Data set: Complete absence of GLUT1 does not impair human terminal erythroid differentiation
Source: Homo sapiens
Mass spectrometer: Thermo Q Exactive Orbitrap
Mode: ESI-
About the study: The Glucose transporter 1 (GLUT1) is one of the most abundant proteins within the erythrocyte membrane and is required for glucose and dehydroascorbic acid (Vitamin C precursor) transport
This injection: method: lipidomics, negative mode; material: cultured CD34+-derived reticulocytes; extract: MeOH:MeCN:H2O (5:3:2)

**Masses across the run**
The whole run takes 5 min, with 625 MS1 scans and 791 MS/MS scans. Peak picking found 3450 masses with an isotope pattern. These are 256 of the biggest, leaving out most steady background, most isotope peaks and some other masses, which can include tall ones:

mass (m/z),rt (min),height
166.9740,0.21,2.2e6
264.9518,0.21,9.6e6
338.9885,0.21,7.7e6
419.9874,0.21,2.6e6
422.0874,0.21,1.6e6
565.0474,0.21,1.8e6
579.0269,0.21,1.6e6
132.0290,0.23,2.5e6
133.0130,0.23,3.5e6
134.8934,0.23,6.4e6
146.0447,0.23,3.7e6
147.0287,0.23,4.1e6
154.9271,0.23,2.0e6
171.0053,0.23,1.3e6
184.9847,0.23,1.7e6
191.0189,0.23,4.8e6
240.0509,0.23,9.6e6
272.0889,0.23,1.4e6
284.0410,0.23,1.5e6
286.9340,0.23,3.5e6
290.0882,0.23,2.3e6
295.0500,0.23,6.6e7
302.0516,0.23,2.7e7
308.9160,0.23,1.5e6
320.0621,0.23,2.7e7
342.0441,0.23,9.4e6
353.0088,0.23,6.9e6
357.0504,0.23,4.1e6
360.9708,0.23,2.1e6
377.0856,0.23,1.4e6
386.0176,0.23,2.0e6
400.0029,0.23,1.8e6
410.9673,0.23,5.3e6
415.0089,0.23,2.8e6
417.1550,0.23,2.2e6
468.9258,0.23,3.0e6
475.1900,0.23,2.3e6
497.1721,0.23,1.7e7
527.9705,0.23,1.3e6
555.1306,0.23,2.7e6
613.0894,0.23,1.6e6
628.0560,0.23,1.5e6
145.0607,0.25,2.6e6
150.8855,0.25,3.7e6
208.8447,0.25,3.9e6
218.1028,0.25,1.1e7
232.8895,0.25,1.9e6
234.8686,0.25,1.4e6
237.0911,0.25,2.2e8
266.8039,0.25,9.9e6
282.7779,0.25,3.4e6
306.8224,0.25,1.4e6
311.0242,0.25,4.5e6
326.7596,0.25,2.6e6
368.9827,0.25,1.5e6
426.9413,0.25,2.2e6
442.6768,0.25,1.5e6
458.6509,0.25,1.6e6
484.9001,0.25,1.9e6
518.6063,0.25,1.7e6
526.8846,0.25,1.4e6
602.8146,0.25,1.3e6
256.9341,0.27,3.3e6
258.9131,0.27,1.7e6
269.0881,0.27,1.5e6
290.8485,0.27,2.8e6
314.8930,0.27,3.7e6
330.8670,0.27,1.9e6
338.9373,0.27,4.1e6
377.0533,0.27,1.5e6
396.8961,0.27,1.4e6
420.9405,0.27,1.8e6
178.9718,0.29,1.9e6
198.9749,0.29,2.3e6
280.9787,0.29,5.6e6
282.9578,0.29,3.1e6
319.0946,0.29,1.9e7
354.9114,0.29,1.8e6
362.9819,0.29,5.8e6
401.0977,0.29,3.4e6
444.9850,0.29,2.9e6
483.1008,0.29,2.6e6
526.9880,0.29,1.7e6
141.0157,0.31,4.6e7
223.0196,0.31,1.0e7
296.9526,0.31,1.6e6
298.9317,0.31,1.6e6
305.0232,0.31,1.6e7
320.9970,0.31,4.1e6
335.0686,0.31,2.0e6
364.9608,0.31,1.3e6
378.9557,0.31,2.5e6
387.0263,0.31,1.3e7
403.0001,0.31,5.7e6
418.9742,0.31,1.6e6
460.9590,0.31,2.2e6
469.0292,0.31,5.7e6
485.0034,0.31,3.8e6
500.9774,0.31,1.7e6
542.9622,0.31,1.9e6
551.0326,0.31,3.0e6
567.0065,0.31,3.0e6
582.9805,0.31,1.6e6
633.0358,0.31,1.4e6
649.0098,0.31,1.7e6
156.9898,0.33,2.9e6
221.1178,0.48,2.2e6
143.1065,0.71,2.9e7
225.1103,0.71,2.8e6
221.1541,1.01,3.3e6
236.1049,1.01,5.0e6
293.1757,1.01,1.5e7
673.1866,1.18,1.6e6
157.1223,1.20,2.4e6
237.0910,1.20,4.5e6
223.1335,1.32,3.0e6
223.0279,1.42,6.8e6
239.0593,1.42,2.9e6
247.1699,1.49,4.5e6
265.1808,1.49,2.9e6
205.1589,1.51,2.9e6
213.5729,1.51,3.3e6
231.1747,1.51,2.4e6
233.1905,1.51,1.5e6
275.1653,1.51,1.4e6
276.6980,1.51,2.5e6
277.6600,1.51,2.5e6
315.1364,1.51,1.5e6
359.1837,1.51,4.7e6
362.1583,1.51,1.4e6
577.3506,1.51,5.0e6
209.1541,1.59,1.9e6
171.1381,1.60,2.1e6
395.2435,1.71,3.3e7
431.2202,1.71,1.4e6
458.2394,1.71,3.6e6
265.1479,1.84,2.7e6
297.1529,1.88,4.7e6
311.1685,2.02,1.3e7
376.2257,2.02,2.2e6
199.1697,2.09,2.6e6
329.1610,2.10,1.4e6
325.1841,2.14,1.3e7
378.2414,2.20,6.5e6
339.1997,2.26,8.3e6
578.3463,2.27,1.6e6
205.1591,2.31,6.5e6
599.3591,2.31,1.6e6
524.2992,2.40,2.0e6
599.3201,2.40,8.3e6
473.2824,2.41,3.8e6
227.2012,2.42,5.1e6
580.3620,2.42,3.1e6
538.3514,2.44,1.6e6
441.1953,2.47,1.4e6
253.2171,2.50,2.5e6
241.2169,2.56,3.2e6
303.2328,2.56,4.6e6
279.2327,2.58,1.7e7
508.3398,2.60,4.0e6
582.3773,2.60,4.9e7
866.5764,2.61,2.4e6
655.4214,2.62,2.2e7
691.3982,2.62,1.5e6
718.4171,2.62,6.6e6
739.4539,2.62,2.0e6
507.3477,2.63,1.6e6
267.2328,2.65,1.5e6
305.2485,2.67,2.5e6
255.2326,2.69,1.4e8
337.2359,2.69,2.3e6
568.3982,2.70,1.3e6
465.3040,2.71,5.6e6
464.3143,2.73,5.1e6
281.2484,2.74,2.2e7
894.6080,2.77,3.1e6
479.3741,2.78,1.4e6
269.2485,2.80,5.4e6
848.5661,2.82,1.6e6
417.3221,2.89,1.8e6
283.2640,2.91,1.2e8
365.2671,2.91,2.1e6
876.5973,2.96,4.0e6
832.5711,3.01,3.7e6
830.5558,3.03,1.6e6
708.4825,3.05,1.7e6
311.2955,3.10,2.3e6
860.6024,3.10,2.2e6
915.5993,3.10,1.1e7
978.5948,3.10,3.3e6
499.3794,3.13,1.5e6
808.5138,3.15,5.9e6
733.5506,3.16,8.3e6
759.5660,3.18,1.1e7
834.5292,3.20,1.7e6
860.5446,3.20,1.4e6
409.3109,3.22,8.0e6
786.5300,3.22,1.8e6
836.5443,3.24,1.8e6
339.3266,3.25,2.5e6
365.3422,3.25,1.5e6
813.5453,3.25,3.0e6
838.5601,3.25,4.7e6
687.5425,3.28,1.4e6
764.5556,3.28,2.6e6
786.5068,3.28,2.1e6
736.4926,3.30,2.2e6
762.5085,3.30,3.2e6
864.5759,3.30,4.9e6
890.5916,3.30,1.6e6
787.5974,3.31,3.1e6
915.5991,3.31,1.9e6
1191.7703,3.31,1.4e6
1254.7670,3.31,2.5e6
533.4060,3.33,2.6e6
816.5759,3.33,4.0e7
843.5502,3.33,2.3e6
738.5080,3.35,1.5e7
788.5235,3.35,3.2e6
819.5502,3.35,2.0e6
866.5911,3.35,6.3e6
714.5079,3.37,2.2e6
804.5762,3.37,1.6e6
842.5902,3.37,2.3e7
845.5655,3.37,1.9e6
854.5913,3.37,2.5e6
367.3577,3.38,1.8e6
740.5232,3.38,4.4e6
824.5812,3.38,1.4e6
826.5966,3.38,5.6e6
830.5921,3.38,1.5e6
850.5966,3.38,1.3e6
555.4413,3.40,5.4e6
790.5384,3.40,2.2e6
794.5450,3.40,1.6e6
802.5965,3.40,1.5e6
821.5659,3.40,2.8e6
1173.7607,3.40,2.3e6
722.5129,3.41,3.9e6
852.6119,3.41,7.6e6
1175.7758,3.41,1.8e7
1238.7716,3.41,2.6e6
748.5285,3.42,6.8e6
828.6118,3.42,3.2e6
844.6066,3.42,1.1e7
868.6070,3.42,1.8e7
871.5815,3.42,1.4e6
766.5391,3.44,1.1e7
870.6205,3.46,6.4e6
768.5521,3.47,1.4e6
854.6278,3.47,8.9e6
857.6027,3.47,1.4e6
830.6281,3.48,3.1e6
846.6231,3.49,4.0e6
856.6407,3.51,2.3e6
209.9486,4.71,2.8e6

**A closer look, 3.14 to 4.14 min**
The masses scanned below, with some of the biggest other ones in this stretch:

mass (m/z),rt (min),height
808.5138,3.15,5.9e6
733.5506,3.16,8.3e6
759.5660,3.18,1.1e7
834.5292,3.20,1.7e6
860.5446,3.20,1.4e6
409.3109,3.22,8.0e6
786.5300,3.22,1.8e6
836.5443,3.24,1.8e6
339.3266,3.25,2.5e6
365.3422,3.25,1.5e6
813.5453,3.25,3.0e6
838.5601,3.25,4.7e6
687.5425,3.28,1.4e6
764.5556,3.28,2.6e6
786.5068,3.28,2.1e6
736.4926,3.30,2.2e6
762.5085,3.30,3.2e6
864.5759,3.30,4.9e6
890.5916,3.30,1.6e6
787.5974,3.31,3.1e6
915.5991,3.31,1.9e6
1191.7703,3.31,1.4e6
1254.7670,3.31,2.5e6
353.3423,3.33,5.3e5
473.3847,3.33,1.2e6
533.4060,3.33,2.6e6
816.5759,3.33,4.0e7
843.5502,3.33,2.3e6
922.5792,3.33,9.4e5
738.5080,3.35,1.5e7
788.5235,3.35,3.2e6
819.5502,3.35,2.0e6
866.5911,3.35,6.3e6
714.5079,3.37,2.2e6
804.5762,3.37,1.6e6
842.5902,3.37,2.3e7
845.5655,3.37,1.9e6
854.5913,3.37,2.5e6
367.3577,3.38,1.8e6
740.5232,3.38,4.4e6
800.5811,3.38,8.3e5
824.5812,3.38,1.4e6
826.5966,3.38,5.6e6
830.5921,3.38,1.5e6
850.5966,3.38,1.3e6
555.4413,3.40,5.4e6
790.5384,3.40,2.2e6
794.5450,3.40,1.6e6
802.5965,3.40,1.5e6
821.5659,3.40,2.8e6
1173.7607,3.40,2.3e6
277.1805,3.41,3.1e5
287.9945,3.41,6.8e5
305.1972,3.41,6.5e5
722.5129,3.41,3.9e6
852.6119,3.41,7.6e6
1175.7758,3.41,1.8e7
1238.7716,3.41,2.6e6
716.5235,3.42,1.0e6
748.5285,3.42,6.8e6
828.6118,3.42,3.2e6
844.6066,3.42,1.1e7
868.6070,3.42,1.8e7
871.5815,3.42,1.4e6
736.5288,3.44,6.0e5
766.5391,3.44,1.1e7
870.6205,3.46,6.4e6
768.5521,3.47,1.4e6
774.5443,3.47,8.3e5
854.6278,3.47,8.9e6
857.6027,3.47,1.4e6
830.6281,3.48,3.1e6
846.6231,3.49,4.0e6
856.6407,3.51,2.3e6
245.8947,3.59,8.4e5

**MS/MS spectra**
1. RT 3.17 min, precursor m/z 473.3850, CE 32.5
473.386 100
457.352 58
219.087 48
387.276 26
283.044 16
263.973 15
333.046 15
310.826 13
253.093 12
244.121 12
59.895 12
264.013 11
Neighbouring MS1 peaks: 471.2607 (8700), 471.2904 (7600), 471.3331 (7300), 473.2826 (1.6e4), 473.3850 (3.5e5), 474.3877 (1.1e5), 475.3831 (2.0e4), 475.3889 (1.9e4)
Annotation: Formula candidates: C28H49N4O2- 0.25. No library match.

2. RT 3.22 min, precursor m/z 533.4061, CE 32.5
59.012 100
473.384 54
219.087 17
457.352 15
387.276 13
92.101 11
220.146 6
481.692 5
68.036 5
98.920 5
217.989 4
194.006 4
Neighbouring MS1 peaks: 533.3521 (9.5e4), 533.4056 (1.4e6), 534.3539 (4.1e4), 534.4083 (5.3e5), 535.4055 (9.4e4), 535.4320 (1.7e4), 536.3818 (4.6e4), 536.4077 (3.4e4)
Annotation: Losses from the precursor: C2H4O2 to 473.384. Formula candidates: C30H53N4O4- 0.08. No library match.

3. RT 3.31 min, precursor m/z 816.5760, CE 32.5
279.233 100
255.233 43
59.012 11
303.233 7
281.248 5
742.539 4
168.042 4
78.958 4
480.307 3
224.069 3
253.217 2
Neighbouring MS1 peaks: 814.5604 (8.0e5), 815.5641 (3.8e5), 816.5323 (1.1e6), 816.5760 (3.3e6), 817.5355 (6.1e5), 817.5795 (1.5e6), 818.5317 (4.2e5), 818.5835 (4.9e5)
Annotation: [M+CH3COO]- of PC 16:0_18:2, C42H80NO8P (rule-based lipid annotation). Chain lengths come from the fragments; sn-positions and double-bond positions are open.
Assigned peaks:
m/z 303.233 C20H31O2-
m/z 281.248 C18H33O2-
m/z 279.233 C18H31O2-
m/z 255.233 C16H31O2-

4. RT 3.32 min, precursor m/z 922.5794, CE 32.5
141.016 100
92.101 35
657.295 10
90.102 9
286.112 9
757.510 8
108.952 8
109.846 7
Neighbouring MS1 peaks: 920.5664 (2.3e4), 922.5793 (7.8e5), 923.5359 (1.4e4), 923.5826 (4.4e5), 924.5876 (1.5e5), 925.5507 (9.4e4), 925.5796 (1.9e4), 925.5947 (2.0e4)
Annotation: Ion formula C48H86NNaO12P-; adduct and structure open. Another ion of the same compound would help confirm this. Confidence 0.96.
Assigned peaks:
m/z 141.016 C4H6NaO4-

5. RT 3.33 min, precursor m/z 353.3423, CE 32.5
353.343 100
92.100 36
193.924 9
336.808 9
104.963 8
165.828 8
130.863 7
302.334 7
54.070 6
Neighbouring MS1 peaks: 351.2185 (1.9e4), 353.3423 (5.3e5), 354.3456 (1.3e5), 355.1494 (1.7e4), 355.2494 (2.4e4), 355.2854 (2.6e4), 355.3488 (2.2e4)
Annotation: Ion formula probably C23H45O2-.

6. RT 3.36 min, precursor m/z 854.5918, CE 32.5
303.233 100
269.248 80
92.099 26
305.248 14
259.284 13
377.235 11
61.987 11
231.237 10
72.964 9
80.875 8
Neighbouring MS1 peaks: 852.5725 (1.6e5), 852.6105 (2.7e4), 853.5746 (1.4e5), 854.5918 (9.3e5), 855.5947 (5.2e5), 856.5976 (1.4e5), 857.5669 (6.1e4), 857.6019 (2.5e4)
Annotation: Ion formula C47H85NO10P-; adduct and structure open. Confidence 1.00. Likely class: Glycerophospholipids.
Assigned peaks:
m/z 377.235 C25H31NO2-•
m/z 305.248 C20H33O2-
m/z 269.248 C17H33O2-

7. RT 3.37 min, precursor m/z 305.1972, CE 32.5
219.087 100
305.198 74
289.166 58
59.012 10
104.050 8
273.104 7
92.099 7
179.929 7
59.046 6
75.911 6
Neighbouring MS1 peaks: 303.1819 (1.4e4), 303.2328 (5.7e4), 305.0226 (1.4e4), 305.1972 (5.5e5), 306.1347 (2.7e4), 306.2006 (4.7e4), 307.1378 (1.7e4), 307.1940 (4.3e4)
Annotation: Formula candidates: C16H25N4O2- 0.19. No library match.

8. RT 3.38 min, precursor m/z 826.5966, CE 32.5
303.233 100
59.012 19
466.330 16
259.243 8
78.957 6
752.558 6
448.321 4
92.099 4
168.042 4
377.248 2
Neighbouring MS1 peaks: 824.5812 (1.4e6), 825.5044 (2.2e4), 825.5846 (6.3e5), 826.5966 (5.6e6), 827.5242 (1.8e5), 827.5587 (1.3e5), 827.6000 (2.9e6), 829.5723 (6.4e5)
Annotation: Ion C46H85NO9P-, likely [M+CH3COO]- of C44H82NO7P; structure open. Confidence 0.95. Likely class: Glycerophospholipids.
Assigned peaks:
m/z 752.558 C43H79NO7P- loss of C3H6O2
m/z 466.330 C23H49NO6P-
m/z 448.321 C30H42NO2-

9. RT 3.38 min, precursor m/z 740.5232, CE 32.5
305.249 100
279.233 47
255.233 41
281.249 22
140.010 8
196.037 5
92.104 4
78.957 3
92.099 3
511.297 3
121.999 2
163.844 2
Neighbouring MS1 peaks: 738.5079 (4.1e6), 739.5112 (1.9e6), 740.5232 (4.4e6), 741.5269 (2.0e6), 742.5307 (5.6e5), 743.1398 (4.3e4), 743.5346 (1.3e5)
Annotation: Level 3: PE 36:3 | C41H76NO8P | [M-H]-. Sum composition; the individual chains are not resolved.
Assigned peaks:
m/z 279.233 C18H31O2-
m/z 255.233 C16H31O2-
m/z 196.037 C5H11NO5P-
m/z 140.010 C2H7NO4P-

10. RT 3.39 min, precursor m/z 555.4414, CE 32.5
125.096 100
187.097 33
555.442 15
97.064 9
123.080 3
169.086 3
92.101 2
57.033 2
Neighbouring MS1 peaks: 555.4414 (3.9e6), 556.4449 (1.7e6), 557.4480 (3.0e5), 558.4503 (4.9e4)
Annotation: Ion C36H59O4-, likely [M-H]- of C36H60O4; structure open. Confidence 0.93. Likely class: Steroids and steroid derivatives.
Assigned peaks:
m/z 555.442 C36H59O4- (precursor)
m/z 187.097 C9H15O4-
m/z 125.096 C8H13O-
Candidates for C36H60O4 [M-H]-, with the chance of each:
CC(C)CCCC(C)C1CCC2C3CC=C4CC(OC(=O)CCCCCCCC(=O)O)CCC4(C)C3CCC12C 0.46
CCCCCCCCC1CCC2C3CC=C4CC(OC(=O)CCCCCCCC(=O)O)CCC4(C)C3CCC12C (in silico) 0.04
none of these 0.50

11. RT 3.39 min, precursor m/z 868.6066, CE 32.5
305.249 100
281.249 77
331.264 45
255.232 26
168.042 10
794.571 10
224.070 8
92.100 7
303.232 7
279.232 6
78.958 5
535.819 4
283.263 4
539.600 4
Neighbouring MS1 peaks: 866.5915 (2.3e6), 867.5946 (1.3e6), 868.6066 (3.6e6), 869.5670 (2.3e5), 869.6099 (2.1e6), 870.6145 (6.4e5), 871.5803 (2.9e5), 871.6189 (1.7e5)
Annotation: Lipid: PC 18:1_20:3 (C46H84NO8P, [M+CH3COO]-). Double-bond positions are not determined.
Assigned peaks:
m/z 303.232 C20H31O2-
m/z 283.263 C18H35O2-
m/z 279.232 C18H31O2-
m/z 255.232 C16H31O2-
m/z 168.042 C4H11NO4P-
m/z 78.958 O3P-

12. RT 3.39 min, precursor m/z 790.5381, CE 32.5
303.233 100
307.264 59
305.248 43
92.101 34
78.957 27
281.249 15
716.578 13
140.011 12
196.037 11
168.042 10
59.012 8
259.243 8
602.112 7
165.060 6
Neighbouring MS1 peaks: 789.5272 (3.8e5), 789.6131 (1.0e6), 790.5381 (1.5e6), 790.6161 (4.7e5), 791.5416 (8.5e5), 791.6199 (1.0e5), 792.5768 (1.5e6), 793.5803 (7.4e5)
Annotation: phosphatidylethanolamine; PE 40:6; C45H78NO8P; [M-H]-. Sum composition; the individual chains are not resolved.
Assigned peaks:
m/z 307.264 C20H35O2-
m/z 305.248 C20H33O2-
m/z 303.233 C20H31O2-
m/z 196.037 C5H11NO5P-
m/z 168.042 C4H11NO4P-
m/z 140.011 C2H7NO4P-

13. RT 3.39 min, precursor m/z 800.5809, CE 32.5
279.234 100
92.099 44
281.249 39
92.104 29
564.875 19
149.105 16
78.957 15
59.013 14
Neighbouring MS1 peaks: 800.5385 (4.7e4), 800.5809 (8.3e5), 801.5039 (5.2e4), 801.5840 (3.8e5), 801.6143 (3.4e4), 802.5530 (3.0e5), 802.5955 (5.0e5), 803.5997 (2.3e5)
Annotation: Ion formula probably C44H83NO9P-.

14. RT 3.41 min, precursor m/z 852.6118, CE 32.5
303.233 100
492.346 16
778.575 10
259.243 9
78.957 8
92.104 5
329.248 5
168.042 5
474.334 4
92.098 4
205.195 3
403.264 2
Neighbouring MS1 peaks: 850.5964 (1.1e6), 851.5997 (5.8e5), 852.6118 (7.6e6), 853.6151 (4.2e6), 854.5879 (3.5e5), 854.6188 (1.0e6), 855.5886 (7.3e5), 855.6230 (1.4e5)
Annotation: Ion C48H87NO9P-, likely [M+CH3COO]- of C46H84NO7P; structure open. Confidence 0.94.
Assigned peaks:
m/z 778.575 C45H81NO7P- loss of C3H6O2
m/z 329.248 C22H33O2-
m/z 168.042 C4H11NO4P-

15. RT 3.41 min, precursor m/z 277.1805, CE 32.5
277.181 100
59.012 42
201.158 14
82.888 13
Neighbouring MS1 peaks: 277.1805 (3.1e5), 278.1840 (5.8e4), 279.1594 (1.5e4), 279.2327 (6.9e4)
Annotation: Ion formula probably C17H25O3-.

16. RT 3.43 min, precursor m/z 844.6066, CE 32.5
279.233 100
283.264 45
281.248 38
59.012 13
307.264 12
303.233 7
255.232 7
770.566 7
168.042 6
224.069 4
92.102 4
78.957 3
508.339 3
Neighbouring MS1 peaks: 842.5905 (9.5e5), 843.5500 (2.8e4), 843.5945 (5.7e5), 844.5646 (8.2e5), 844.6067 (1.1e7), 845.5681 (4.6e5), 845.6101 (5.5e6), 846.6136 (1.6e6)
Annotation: Fragments are those of a phosphatidylcholine. Mass fits PC 36:2, C44H84NO8P, as [M+CH3COO]-. Sum composition; the individual chains are not resolved.
Assigned peaks:
m/z 770.566 C43H81NO8P- loss of C3H6O2
m/z 307.264 C20H35O2-
m/z 303.233 C20H31O2-
m/z 281.248 C18H33O2-
m/z 279.233 C18H31O2-
m/z 255.232 C16H31O2-
m/z 168.042 C4H11NO4P-

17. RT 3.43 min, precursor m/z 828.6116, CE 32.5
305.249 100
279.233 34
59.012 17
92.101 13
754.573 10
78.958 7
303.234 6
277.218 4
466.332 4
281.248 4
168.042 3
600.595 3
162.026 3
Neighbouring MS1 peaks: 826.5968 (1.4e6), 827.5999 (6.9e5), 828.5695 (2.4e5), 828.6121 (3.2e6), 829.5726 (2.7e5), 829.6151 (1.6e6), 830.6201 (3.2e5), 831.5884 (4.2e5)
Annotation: Ion formula C46H87NO9P-; adduct and structure open.

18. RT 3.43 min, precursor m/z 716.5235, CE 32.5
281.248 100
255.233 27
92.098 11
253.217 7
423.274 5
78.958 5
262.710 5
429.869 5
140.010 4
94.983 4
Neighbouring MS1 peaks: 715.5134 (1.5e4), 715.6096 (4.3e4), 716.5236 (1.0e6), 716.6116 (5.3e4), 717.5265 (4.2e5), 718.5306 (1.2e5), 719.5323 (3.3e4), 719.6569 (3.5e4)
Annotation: PE 16:0_18:1, C39H76NO8P, [M-H]-; phosphatidylethanolamine by its class-specific fragments. Chain lengths come from the fragments; sn-positions and double-bond positions are open.
Assigned peaks:
m/z 281.248 C18H33O2-
m/z 255.233 C16H31O2-

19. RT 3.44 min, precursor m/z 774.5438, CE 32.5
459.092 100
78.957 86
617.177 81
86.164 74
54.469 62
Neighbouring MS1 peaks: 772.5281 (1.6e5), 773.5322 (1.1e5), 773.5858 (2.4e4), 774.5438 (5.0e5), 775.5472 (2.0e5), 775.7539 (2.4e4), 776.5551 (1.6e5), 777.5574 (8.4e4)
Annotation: Ion formula probably C45H77NO7P-. Much of the strong signal is not assigned to this ion.

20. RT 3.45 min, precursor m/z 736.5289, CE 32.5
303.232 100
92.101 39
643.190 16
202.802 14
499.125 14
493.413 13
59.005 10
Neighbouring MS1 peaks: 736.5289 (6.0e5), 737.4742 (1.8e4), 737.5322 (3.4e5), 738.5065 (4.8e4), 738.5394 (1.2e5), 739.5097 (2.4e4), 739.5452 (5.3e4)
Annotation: Likely the lipid PC O-34:5 (C42H76NO7P, [M-H]-). Confidence 0.72.
Assigned peaks:
m/z 493.413 C30H55NO4-•
m/z 303.232 C20H31O2-

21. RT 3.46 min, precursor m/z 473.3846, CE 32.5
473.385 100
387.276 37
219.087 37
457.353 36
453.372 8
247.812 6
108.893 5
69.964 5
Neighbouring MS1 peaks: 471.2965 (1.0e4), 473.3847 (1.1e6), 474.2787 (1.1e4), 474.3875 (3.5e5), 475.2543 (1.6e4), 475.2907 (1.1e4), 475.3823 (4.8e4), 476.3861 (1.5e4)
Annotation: Formula candidates: C28H49N4O2- 0.14. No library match.

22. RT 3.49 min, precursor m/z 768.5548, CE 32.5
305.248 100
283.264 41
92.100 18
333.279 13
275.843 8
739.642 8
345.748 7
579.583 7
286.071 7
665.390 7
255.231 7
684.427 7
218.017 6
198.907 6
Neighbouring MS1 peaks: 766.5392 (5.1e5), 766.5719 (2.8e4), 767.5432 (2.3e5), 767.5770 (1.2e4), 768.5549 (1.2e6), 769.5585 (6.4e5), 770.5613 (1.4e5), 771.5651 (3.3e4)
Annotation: Ion C43H79NO8P-, likely [M-H]- of C43H80NO8P; structure open. Confidence 0.95. Likely class: Glycerophospholipids.
Assigned peaks:
m/z 579.583 C42H75-
m/z 333.279 C22H37O2-
m/z 305.248 C20H33O2-
m/z 286.071 C15H12NO5-
m/z 283.264 C18H35O2-
m/z 255.231 C16H31O2-

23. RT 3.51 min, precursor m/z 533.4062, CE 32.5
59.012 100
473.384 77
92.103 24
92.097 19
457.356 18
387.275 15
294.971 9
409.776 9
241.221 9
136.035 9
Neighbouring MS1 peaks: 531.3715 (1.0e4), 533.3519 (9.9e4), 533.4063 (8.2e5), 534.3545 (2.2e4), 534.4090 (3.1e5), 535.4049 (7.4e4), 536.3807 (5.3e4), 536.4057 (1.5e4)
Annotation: Losses from the precursor: C2H4O2 to 473.384. Formula candidates: C30H53N4O4- 0.09. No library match.

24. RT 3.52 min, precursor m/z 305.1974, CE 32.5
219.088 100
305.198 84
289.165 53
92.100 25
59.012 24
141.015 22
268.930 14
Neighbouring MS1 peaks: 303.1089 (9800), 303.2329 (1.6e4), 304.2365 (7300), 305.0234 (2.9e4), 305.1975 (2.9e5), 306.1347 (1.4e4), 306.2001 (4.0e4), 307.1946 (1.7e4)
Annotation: Formula candidates: C16H25N4O2- 0.13. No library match.

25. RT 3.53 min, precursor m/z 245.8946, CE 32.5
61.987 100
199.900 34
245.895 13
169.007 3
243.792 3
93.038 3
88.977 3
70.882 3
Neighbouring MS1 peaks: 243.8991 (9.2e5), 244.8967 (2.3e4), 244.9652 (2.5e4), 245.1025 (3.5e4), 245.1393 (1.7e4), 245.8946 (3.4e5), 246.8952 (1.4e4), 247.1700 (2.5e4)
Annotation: Reads as inorganic or metal-containing ion. Confidence 0.65.

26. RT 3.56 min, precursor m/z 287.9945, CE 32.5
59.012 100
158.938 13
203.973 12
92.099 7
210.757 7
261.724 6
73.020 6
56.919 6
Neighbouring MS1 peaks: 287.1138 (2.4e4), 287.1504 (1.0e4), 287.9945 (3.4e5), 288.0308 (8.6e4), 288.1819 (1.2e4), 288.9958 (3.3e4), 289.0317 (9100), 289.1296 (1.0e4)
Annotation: Formula candidates: C8H8N3O5P2- 0.18. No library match.

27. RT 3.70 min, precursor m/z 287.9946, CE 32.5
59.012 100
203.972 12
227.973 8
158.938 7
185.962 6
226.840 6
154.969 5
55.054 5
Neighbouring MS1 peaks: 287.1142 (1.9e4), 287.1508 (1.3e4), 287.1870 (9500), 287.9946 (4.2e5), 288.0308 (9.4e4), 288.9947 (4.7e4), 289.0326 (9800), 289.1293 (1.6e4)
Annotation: Formula candidates: C8H8N3O5P2- 0.11; C10H8Cl2N3O3- 0.10. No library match.

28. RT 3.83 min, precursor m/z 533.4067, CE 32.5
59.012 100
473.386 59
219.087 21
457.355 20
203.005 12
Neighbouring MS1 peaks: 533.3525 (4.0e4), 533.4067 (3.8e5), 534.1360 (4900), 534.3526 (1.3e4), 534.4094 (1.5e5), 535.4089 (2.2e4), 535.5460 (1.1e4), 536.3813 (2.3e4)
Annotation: Ion formula probably C30H53N4O4-. This scan alone may not settle the call. Confidence 0.81.
Assigned peaks:
m/z 457.355 C29H47NO3-•
m/z 219.087 C10H11N4O2-

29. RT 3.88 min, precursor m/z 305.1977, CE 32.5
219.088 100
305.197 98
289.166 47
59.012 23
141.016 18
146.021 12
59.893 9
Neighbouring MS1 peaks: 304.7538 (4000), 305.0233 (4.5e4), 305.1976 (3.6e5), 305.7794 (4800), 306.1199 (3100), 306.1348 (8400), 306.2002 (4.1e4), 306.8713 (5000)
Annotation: Formula candidates: C16H25N4O2- 0.48. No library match.

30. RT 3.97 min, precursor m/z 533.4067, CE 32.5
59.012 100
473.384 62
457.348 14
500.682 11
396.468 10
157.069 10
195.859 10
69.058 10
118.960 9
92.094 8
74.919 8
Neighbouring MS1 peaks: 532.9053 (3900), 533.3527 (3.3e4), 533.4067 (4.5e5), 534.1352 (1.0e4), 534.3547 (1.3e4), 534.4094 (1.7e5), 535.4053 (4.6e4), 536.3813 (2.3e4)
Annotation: Ion formula probably C30H53N4O4-. This scan alone may not settle the call. Confidence 0.81.
Assigned peaks:
m/z 473.384 C28H49N4O2- loss of C2H4O2

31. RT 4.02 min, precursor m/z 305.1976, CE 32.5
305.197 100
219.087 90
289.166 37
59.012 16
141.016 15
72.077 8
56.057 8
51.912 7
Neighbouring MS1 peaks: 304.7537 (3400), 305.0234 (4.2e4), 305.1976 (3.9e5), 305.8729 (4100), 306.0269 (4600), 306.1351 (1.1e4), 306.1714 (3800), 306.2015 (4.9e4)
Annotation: Formula candidates: C16H25N4O2- 0.54. If right, neutral C16H26N4O2, [M-H]-. Under C16H25N4O2-: peaks explained: 289.166 C15H21N4O2-, 219.087 C10H11N4O2-. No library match.

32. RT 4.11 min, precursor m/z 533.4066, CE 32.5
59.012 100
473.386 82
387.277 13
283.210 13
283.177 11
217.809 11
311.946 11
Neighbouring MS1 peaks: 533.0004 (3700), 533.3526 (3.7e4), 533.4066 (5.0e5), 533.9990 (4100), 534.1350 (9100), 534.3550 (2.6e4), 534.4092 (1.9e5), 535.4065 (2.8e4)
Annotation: Ion formula probably C30H53N4O4-. This scan alone may not settle the call. Confidence 0.81.
Assigned peaks:
m/z 387.277 C24H37NO3-•
m/z 283.177 C13H23N4O3-

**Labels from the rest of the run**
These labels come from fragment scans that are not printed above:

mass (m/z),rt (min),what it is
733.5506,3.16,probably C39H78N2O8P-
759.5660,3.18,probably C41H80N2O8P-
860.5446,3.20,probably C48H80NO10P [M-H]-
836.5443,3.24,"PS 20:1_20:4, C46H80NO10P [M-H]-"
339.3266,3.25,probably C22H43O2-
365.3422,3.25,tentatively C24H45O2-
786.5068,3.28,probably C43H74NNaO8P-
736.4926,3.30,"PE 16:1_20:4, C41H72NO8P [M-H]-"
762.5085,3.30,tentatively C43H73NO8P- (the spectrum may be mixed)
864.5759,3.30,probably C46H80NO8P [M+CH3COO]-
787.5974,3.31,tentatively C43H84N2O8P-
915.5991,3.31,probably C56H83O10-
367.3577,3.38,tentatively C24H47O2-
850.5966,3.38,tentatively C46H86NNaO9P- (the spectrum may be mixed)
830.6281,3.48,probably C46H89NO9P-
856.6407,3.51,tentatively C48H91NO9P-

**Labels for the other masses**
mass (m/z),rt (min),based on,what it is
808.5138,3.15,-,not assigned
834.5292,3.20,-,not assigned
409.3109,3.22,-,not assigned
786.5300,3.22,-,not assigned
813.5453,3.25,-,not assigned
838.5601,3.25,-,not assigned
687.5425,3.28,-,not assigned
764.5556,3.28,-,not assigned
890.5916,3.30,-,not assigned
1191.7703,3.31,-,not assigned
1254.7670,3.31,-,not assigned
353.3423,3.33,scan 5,tentatively C23H45O2-
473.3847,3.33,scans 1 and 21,not assigned
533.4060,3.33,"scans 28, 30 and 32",tentatively C30H53N4O4-
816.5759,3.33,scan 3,"PC 16:0_18:2, C42H80NO8P [M+CH3COO]-"
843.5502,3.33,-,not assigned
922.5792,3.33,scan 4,probably C48H86NNaO12P-
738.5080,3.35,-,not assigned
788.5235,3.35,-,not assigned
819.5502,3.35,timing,probably [M+NO3]- of the molecule that gives 816.5759 (PC 16:0_18:2)
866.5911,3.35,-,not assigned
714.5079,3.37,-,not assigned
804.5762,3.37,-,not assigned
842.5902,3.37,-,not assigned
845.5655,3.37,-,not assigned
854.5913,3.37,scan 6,C47H85NO10P-
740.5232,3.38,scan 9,"PE 36:3, C41H76NO8P [M-H]-"
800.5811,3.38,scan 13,tentatively C44H83NO9P-
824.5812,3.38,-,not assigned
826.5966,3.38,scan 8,probably C44H82NO7P [M+CH3COO]-
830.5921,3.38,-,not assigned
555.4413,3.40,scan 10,probably C36H60O4 [M-H]-
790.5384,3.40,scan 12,"PE 40:6, C45H78NO8P [M-H]-"
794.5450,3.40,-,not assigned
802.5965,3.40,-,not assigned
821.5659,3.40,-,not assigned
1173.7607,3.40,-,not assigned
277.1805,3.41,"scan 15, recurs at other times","tentatively C17H25O3- (perhaps background, or a peak's tail)"
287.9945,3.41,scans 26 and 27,not assigned
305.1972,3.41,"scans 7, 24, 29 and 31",not assigned
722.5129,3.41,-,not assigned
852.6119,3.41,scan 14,probably C46H84NO7P [M+CH3COO]-
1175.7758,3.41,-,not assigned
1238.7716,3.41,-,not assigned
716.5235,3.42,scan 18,"PE 16:0_18:1, C39H76NO8P [M-H]-"
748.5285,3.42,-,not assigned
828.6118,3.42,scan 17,probably C46H87NO9P-
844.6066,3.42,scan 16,"PC 36:2, C44H84NO8P [M+CH3COO]-"
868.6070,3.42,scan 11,"PC 18:1_20:3, C46H84NO8P [M+CH3COO]-"
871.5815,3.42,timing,probably [M+NO3]- of the molecule that gives 868.6070 (PC 18:1_20:3)
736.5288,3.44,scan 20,"likely PC O-34:5, C42H76NO7P [M-H]-"
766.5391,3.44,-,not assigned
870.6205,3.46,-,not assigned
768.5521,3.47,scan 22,probably C43H80NO8P [M-H]-
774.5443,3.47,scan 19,tentatively C45H77NO7P- (the spectrum may be mixed)
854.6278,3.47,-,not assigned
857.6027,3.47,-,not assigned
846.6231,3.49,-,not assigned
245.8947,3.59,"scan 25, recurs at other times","probably an inorganic or metal-containing ion (perhaps background, or a peak's tail)"

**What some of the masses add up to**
- At 3.33 min, 2 masses probably come from one molecule, PC 16:0_18:2 (C42H80NO8P): 816.5759 [M+CH3COO]- and 819.5502 [M+NO3]-.
- At 3.42 min, 2 masses probably come from one molecule, PC 18:1_20:3 (C46H84NO8P): 868.6070 [M+CH3COO]- and 871.5815 [M+NO3]-.